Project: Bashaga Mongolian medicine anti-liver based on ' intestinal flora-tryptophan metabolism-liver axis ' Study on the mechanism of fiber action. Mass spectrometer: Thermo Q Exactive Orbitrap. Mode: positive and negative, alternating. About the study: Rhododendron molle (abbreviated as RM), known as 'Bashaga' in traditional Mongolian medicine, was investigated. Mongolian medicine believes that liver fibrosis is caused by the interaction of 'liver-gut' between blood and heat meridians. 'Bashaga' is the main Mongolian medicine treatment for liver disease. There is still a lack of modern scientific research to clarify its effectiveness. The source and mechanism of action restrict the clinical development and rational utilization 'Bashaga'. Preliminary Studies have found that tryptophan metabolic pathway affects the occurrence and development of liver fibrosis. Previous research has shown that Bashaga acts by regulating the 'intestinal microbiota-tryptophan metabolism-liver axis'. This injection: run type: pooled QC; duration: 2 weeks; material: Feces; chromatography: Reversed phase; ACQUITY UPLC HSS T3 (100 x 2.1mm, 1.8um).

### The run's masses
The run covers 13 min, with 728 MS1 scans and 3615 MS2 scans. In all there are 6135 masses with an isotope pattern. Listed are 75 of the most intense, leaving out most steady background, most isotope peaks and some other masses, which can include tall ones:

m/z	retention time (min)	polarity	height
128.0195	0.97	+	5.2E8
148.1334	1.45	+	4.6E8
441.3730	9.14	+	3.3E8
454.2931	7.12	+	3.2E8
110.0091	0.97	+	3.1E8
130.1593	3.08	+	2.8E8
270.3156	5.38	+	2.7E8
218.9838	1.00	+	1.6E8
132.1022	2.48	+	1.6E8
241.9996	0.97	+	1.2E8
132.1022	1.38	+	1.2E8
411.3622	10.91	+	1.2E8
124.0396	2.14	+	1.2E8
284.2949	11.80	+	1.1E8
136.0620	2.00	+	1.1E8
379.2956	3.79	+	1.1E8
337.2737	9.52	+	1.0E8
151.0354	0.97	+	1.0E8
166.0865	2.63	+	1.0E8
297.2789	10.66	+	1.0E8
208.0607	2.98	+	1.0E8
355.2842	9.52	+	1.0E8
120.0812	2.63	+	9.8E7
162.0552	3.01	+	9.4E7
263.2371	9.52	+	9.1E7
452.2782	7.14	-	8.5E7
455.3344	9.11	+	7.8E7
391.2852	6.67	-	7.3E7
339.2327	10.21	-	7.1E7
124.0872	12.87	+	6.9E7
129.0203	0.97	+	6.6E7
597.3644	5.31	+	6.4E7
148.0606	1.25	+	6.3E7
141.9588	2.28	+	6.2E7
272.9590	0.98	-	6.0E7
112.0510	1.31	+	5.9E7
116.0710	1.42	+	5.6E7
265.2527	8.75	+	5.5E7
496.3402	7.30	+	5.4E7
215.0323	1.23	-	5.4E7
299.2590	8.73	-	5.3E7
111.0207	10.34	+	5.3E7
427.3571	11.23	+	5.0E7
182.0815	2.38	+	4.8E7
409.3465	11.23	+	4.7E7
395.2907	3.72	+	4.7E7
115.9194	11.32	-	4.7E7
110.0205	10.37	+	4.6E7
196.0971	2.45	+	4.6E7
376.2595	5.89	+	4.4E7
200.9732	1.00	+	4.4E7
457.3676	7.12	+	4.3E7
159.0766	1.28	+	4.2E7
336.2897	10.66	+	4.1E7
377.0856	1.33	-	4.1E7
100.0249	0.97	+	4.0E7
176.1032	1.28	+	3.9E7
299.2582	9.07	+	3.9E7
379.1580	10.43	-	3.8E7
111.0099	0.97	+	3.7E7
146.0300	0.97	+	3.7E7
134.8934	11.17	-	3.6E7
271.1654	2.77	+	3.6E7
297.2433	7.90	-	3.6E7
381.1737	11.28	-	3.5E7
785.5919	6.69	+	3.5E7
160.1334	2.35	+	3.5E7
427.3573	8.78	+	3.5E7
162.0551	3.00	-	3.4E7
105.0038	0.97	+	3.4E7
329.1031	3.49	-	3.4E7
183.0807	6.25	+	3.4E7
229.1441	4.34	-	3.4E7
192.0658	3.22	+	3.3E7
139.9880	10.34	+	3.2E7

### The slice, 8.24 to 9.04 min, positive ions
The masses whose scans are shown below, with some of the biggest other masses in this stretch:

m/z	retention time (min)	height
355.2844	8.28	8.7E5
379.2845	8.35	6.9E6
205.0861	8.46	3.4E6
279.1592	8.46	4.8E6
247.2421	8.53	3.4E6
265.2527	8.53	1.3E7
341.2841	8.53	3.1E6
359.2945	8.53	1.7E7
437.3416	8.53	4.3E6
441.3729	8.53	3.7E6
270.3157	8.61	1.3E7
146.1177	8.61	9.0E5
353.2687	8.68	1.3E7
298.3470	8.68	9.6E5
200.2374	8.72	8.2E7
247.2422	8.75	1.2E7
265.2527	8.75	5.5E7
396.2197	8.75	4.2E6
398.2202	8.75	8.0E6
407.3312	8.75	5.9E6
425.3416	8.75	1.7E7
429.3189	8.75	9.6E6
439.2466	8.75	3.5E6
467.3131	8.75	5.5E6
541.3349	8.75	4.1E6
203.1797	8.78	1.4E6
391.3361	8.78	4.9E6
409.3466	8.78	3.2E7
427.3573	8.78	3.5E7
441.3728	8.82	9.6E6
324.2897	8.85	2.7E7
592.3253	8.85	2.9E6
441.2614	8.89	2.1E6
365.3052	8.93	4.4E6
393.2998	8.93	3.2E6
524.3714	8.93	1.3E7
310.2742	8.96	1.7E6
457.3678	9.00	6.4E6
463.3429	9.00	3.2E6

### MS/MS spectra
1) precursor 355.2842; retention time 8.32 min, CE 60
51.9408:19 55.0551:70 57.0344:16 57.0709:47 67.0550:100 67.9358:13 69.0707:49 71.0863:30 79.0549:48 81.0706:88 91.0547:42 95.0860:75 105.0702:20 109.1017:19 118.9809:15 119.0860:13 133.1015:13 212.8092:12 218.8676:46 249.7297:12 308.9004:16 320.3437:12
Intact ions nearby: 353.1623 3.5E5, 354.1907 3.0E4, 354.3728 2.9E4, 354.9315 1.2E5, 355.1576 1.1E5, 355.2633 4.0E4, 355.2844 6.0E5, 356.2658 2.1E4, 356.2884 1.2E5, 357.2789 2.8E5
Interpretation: Likely formula C21H38O4 ([M+H]+, ion C21H39O4+). Confidence 0.92.
Peak assignments:
m/z 133.1015 C10H13+
m/z 119.0860 C9H11+
m/z 109.1017 C8H13+
m/z 105.0702 C8H9+
m/z 95.0860 C7H11+
m/z 91.0547 C7H7+
m/z 81.0706 C6H9+
m/z 79.0549 C6H7+
m/z 71.0863 C5H11+
m/z 69.0707 C5H9+
m/z 67.0550 C5H7+
m/z 57.0709 C4H9+
m/z 57.0344 C3H5O+
m/z 55.0551 C4H7+

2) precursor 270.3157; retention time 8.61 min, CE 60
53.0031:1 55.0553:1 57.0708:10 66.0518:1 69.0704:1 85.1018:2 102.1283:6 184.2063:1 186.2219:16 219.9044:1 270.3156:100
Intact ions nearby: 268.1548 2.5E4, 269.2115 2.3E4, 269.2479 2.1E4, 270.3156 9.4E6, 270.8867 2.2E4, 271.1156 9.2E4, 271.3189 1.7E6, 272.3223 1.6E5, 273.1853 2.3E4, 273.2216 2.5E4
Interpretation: The ion is C18H40N+. Confidence 1.00. Class: Organonitrogen compounds.
Peak assignments:
m/z 270.3156 precursor
m/z 186.2219 C12H28N+
m/z 184.2063 C12H26N+
m/z 102.1283 C6H16N+
m/z 85.1018 C6H13+
m/z 57.0708 C4H9+

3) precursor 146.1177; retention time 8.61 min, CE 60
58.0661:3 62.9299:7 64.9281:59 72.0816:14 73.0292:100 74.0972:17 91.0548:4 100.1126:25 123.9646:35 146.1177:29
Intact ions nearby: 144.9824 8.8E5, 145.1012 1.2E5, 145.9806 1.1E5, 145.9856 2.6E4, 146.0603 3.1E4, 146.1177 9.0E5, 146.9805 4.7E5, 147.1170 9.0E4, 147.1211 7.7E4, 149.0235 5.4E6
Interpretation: The ion is C7H16NO2+. Confidence 1.00.
Peak assignments:
m/z 146.1177 precursor
m/z 100.1126 C6H14N+
m/z 74.0972 C4H12N+
m/z 73.0292 C3H5O2+
m/z 72.0816 C4H10N+

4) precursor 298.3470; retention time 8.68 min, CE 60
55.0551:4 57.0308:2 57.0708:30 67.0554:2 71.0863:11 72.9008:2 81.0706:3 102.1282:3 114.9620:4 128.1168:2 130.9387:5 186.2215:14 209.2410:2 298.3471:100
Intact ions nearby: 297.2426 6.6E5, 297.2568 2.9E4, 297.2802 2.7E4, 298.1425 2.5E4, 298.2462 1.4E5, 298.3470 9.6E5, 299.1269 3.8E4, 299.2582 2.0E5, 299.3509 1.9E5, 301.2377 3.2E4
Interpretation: The ion is C20H44N+. Confidence 0.98. Class: Organonitrogen compounds. A better scan would help confirm this.
Peak assignments:
m/z 298.3471 precursor
m/z 102.1282 C6H16N+
m/z 71.0863 C5H11+
m/z 57.0708 C4H9+
m/z 55.0551 C4H7+

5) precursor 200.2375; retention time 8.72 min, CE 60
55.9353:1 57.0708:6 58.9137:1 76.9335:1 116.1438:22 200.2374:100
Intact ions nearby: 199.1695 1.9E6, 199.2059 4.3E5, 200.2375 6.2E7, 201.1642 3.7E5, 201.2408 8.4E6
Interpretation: The ion is C13H30N+. Confidence 0.99. Class: Organonitrogen compounds.
Peak assignments:
m/z 200.2374 precursor
m/z 116.1438 C7H18N+
m/z 57.0708 C4H9+

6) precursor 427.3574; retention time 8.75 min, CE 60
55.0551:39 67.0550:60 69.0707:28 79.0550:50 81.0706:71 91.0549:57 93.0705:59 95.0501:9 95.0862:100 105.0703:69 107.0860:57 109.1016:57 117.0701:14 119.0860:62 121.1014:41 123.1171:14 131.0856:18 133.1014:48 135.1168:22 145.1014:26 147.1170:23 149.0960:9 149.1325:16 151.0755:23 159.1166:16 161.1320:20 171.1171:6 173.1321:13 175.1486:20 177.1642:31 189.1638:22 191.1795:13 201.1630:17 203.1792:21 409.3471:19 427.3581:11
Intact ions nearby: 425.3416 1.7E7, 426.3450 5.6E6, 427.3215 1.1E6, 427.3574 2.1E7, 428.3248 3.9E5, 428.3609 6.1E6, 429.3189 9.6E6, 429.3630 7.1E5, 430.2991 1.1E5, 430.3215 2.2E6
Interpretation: The ion is C29H47O2+. Confidence 0.99. Class: Prenol lipids.
Peak assignments:
m/z 427.3581 precursor
m/z 191.1795 C14H23+
m/z 189.1638 C14H21+
m/z 177.1642 C13H21+
m/z 175.1486 C13H19+
m/z 171.1171 C13H15+
m/z 151.0755 C9H11O2+
m/z 149.1325 C11H17+
m/z 149.0960 C10H13O+
m/z 147.1170 C11H15+
m/z 145.1014 C11H13+
m/z 135.1168 C10H15+
m/z 133.1014 C10H13+
m/z 131.0856 C10H11+
m/z 123.1171 C9H15+
m/z 121.1014 C9H13+
m/z 119.0860 C9H11+
m/z 117.0701 C9H9+
m/z 109.1016 C8H13+
m/z 107.0860 C8H11+
m/z 105.0703 C8H9+
m/z 95.0862 C7H11+
m/z 95.0501 C6H7O+
m/z 93.0705 C7H9+
m/z 91.0549 C7H7+
m/z 81.0706 C6H9+
m/z 79.0550 C6H7+
m/z 69.0707 C5H9+
m/z 67.0550 C5H7+
m/z 55.0551 C4H7+

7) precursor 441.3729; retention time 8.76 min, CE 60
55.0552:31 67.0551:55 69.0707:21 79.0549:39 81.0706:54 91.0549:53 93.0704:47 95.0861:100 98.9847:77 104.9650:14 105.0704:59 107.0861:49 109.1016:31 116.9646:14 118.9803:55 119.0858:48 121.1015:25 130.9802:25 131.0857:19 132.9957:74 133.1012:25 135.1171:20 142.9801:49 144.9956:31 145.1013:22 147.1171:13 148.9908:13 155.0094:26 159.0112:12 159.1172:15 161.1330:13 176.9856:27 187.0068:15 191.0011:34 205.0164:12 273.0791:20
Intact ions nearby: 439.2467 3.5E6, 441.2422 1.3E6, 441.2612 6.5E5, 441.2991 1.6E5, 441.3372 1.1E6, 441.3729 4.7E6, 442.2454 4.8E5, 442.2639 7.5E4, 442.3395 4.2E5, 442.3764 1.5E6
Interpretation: The ion is C30H49O2+. Confidence 0.96.
Peak assignments:
m/z 161.1330 C12H17+
m/z 159.1172 C12H15+
m/z 147.1171 C11H15+
m/z 145.1013 C11H13+
m/z 135.1171 C10H15+
m/z 133.1012 C10H13+
m/z 131.0857 C10H11+
m/z 121.1015 C9H13+
m/z 119.0858 C9H11+
m/z 109.1016 C8H13+
m/z 107.0861 C8H11+
m/z 105.0704 C8H9+
m/z 95.0861 C7H11+
m/z 93.0704 C7H9+
m/z 91.0549 C7H7+
m/z 81.0706 C6H9+
m/z 79.0549 C6H7+
m/z 69.0707 C5H9+
m/z 67.0551 C5H7+
m/z 55.0552 C4H7+

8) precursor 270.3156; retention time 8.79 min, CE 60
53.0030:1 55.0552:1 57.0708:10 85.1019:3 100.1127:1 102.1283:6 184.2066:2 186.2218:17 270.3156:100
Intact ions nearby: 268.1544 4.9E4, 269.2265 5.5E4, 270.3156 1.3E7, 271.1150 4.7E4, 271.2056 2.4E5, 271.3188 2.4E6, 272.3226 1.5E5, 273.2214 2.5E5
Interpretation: The ion is C18H40N+. Confidence 1.00. Class: Organonitrogen compounds.
Peak assignments:
m/z 270.3156 precursor
m/z 186.2218 C12H28N+
m/z 184.2066 C12H26N+
m/z 102.1283 C6H16N+
m/z 85.1019 C6H13+
m/z 57.0708 C4H9+
m/z 55.0552 C4H7+

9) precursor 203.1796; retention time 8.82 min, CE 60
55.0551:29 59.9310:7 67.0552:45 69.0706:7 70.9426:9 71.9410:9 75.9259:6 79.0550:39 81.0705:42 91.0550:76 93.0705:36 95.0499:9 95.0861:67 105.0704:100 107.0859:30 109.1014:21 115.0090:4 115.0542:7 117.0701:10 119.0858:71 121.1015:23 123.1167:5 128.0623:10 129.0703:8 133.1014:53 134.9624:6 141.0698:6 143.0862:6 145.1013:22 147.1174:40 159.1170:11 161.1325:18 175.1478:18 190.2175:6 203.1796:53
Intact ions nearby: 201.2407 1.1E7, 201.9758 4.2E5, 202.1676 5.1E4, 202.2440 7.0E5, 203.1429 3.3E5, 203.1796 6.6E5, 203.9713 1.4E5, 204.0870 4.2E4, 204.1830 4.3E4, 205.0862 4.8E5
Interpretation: The ion is C15H23+. Confidence 1.00.
Peak assignments:
m/z 203.1796 precursor
m/z 161.1325 C12H17+
m/z 159.1170 C12H15+
m/z 147.1174 C11H15+
m/z 145.1013 C11H13+
m/z 133.1014 C10H13+
m/z 123.1167 C9H15+
m/z 121.1015 C9H13+
m/z 119.0858 C9H11+
m/z 117.0701 C9H9+
m/z 109.1014 C8H13+
m/z 107.0859 C8H11+
m/z 105.0704 C8H9+
m/z 95.0861 C7H11+
m/z 93.0705 C7H9+
m/z 91.0550 C7H7+
m/z 81.0705 C6H9+
m/z 79.0550 C6H7+
m/z 69.0706 C5H9+
m/z 67.0552 C5H7+
m/z 55.0551 C4H7+

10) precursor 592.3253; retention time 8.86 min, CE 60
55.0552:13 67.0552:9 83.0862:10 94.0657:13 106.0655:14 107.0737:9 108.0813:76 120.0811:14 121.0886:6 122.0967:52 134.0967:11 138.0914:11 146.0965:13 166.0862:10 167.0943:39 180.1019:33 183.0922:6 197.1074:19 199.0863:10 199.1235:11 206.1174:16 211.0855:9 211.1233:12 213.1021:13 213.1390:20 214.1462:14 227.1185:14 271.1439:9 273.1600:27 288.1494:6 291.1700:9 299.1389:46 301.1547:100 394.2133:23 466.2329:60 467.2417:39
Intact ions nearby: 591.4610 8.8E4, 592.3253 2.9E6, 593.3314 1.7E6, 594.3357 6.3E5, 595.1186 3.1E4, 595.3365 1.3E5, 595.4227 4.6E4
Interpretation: By mass alone: 134.0967 C9H12N+, 122.0967 C8H12N+, 120.0811 C8H10N+, 108.0813 C7H10N+, 106.0655 C7H8N+, 94.0657 C6H8N+, 83.0862 C6H11+. Formula: undetermined. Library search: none.

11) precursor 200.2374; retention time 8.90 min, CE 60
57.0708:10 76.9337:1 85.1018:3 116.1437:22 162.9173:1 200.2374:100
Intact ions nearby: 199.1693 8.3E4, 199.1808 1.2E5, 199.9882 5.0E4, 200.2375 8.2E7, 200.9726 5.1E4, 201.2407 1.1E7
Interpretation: The ion is C13H30N+. Confidence 1.00.
Peak assignments:
m/z 200.2374 precursor
m/z 116.1437 C7H18N+
m/z 85.1018 C6H13+
m/z 57.0708 C4H9+

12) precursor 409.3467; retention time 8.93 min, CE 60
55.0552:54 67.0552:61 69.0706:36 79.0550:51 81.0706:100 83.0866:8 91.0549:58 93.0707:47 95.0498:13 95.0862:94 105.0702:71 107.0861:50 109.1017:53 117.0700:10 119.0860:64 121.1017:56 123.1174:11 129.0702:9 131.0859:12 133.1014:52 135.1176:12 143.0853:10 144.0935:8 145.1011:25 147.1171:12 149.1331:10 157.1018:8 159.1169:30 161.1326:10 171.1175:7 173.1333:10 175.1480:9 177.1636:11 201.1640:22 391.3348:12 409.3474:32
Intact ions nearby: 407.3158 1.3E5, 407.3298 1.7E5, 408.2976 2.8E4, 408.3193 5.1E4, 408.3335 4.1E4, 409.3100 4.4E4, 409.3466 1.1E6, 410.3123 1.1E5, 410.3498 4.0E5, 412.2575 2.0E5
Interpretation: Elutes with scan 6, and together they fit one molecule, C29H46O2, as [M+H]+ there and [M+H-H2O]+ here. That would make the ion C29H45O+.
Peak assignments:
m/z 409.3474 precursor
m/z 201.1640 C15H21+
m/z 175.1480 C13H19+
m/z 173.1333 C13H17+
m/z 171.1175 C13H15+
m/z 161.1326 C12H17+
m/z 159.1169 C12H15+
m/z 157.1018 C12H13+
m/z 149.1331 C11H17+
m/z 147.1171 C11H15+
m/z 145.1011 C11H13+
m/z 143.0853 C11H11+
m/z 135.1176 C10H15+
m/z 133.1014 C10H13+
m/z 131.0859 C10H11+
m/z 129.0702 C10H9+
m/z 123.1174 C9H15+
m/z 121.1017 C9H13+
m/z 119.0860 C9H11+
m/z 117.0700 C9H9+
m/z 109.1017 C8H13+
m/z 107.0861 C8H11+
m/z 105.0702 C8H9+
m/z 95.0862 C7H11+
m/z 95.0498 C6H7O+
m/z 93.0707 C7H9+
m/z 91.0549 C7H7+
m/z 83.0866 C6H11+
m/z 81.0706 C6H9+
m/z 79.0550 C6H7+
m/z 69.0706 C5H9+
m/z 67.0552 C5H7+
m/z 55.0552 C4H7+

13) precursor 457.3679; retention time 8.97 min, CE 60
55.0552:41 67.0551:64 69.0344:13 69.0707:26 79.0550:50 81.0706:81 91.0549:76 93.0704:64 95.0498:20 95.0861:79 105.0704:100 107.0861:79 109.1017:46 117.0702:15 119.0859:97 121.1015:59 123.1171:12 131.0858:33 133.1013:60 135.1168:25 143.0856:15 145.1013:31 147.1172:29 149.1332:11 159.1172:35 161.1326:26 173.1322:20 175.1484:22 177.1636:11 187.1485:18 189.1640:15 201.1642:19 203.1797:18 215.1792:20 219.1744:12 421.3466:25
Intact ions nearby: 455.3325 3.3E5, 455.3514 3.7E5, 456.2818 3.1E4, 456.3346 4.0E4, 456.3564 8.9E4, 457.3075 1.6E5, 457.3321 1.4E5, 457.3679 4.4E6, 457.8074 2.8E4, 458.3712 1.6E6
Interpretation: Likely formula C30H48O3 ([M+H]+, ion C30H49O3+). Confidence 0.95.
Peak assignments:
m/z 203.1797 C15H23+
m/z 201.1642 C15H21+
m/z 189.1640 C14H21+
m/z 187.1485 C14H19+
m/z 175.1484 C13H19+
m/z 161.1326 C12H17+
m/z 159.1172 C12H15+
m/z 149.1332 C11H17+
m/z 147.1172 C11H15+
m/z 145.1013 C11H13+
m/z 143.0856 C11H11+
m/z 135.1168 C10H15+
m/z 133.1013 C10H13+
m/z 131.0858 C10H11+
m/z 123.1171 C9H15+
m/z 121.1015 C9H13+
m/z 119.0859 C9H11+
m/z 117.0702 C9H9+
m/z 109.1017 C8H13+
m/z 107.0861 C8H11+
m/z 105.0704 C8H9+
m/z 95.0861 C7H11+
m/z 95.0498 C6H7O+
m/z 93.0704 C7H9+
m/z 91.0549 C7H7+
m/z 81.0706 C6H9+
m/z 79.0550 C6H7+
m/z 69.0707 C5H9+
m/z 69.0344 C4H5O+
m/z 67.0551 C5H7+
m/z 55.0552 C4H7+

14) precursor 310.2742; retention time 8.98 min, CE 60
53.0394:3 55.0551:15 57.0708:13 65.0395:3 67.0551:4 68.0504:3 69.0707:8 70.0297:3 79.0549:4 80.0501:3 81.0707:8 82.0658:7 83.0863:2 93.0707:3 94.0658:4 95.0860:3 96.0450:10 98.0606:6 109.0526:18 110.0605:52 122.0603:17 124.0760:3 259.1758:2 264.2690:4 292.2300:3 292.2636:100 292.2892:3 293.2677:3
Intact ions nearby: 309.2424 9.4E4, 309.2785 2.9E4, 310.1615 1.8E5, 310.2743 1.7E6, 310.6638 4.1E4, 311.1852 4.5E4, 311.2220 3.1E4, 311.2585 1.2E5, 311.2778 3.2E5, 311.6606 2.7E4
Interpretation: The ion is C19H36NO2+. Confidence 1.00.
Peak assignments:
m/z 264.2690 C18H34N+
m/z 122.0603 C7H8NO+
m/z 110.0605 C6H8NO+
m/z 109.0526 C6H7NO+•
m/z 98.0606 C5H8NO+
m/z 96.0450 C5H6NO+
m/z 82.0658 C5H8N+
m/z 81.0707 C6H9+
m/z 69.0707 C5H9+
m/z 57.0708 C4H9+
m/z 55.0551 C4H7+

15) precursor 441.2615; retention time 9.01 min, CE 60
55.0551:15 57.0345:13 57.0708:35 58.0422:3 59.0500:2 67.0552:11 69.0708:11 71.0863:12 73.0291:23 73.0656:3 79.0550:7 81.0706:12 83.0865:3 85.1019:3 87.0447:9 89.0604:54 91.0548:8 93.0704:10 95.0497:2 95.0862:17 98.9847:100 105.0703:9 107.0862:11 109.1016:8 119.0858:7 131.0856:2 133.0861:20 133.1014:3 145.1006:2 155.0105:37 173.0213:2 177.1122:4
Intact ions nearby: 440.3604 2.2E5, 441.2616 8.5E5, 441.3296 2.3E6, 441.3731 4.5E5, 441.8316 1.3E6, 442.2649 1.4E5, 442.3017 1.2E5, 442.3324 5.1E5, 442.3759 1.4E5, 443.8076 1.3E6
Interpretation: Likely the lipid LPG O-14:1 (C20H41O8P, [M+H]+). Confidence 0.79. The spectrum may be mixed.
Peak assignments:
m/z 155.0105 C3H8O5P+
m/z 133.0861 C6H13O3+
m/z 119.0858 C9H11+
m/z 109.1016 C8H13+
m/z 107.0862 C8H11+
m/z 105.0703 C8H9+
m/z 98.9847 H4O4P+
m/z 95.0862 C7H11+
m/z 93.0704 C7H9+
m/z 91.0548 C7H7+
m/z 89.0604 C4H9O2+
m/z 87.0447 C4H7O2+
m/z 81.0706 C6H9+
m/z 79.0550 C6H7+
m/z 73.0291 C3H5O2+
m/z 71.0863 C5H11+
m/z 69.0708 C5H9+
m/z 67.0552 C5H7+
m/z 57.0708 C4H9+
m/z 57.0345 C3H5O+
m/z 55.0551 C4H7+

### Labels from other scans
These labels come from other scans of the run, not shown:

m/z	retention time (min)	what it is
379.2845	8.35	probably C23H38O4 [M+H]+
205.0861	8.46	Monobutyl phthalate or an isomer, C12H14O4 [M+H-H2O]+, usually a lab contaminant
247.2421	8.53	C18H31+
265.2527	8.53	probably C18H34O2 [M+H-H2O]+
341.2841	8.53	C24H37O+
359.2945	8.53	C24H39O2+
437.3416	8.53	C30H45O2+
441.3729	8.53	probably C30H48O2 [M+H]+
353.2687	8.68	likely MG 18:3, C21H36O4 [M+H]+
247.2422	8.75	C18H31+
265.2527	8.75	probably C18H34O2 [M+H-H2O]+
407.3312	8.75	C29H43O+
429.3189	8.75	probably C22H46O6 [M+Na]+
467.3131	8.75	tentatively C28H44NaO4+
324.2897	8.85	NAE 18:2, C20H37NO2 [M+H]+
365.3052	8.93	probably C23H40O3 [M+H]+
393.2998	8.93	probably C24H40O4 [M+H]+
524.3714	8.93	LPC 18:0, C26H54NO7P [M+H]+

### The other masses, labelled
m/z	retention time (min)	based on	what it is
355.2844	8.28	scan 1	probably C21H38O4 [M+H]+
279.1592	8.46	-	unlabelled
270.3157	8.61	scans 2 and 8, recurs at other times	C18H40N+ (perhaps background, or a peak's tail)
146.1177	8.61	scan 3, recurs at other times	C7H16NO2+ (perhaps background, or a peak's tail)
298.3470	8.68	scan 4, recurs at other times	probably C20H44N+ (perhaps background, or a peak's tail)
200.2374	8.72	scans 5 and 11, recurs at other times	C13H30N+ (perhaps background, or a peak's tail)
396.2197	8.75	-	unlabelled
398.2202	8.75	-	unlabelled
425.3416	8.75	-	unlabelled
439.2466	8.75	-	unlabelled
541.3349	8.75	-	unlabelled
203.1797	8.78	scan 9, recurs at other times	C15H23+ (perhaps background, or a peak's tail)
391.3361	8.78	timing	probably [M+H-2H2O]+ of the molecule that gives 427.3573 (C29H46O2)
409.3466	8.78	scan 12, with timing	probably [M+H-H2O]+ of the molecule that gives 427.3573 (C29H46O2)
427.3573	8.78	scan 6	C29H47O2+, which with 409.3466 and 391.3361 fits [M+H]+ of C29H46O2
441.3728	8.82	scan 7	C30H49O2+
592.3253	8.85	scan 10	unlabelled
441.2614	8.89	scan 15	likely LPG O-14:1, C20H41O8P [M+H]+ (the spectrum may be mixed)
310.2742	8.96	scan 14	C19H36NO2+
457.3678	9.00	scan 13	probably C30H48O3 [M+H]+
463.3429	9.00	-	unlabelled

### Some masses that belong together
- At 8.78 min, 3 masses probably come from one molecule, C29H46O2: 427.3573 [M+H]+, 409.3466 [M+H-H2O]+ and 391.3361 [M+H-2H2O]+.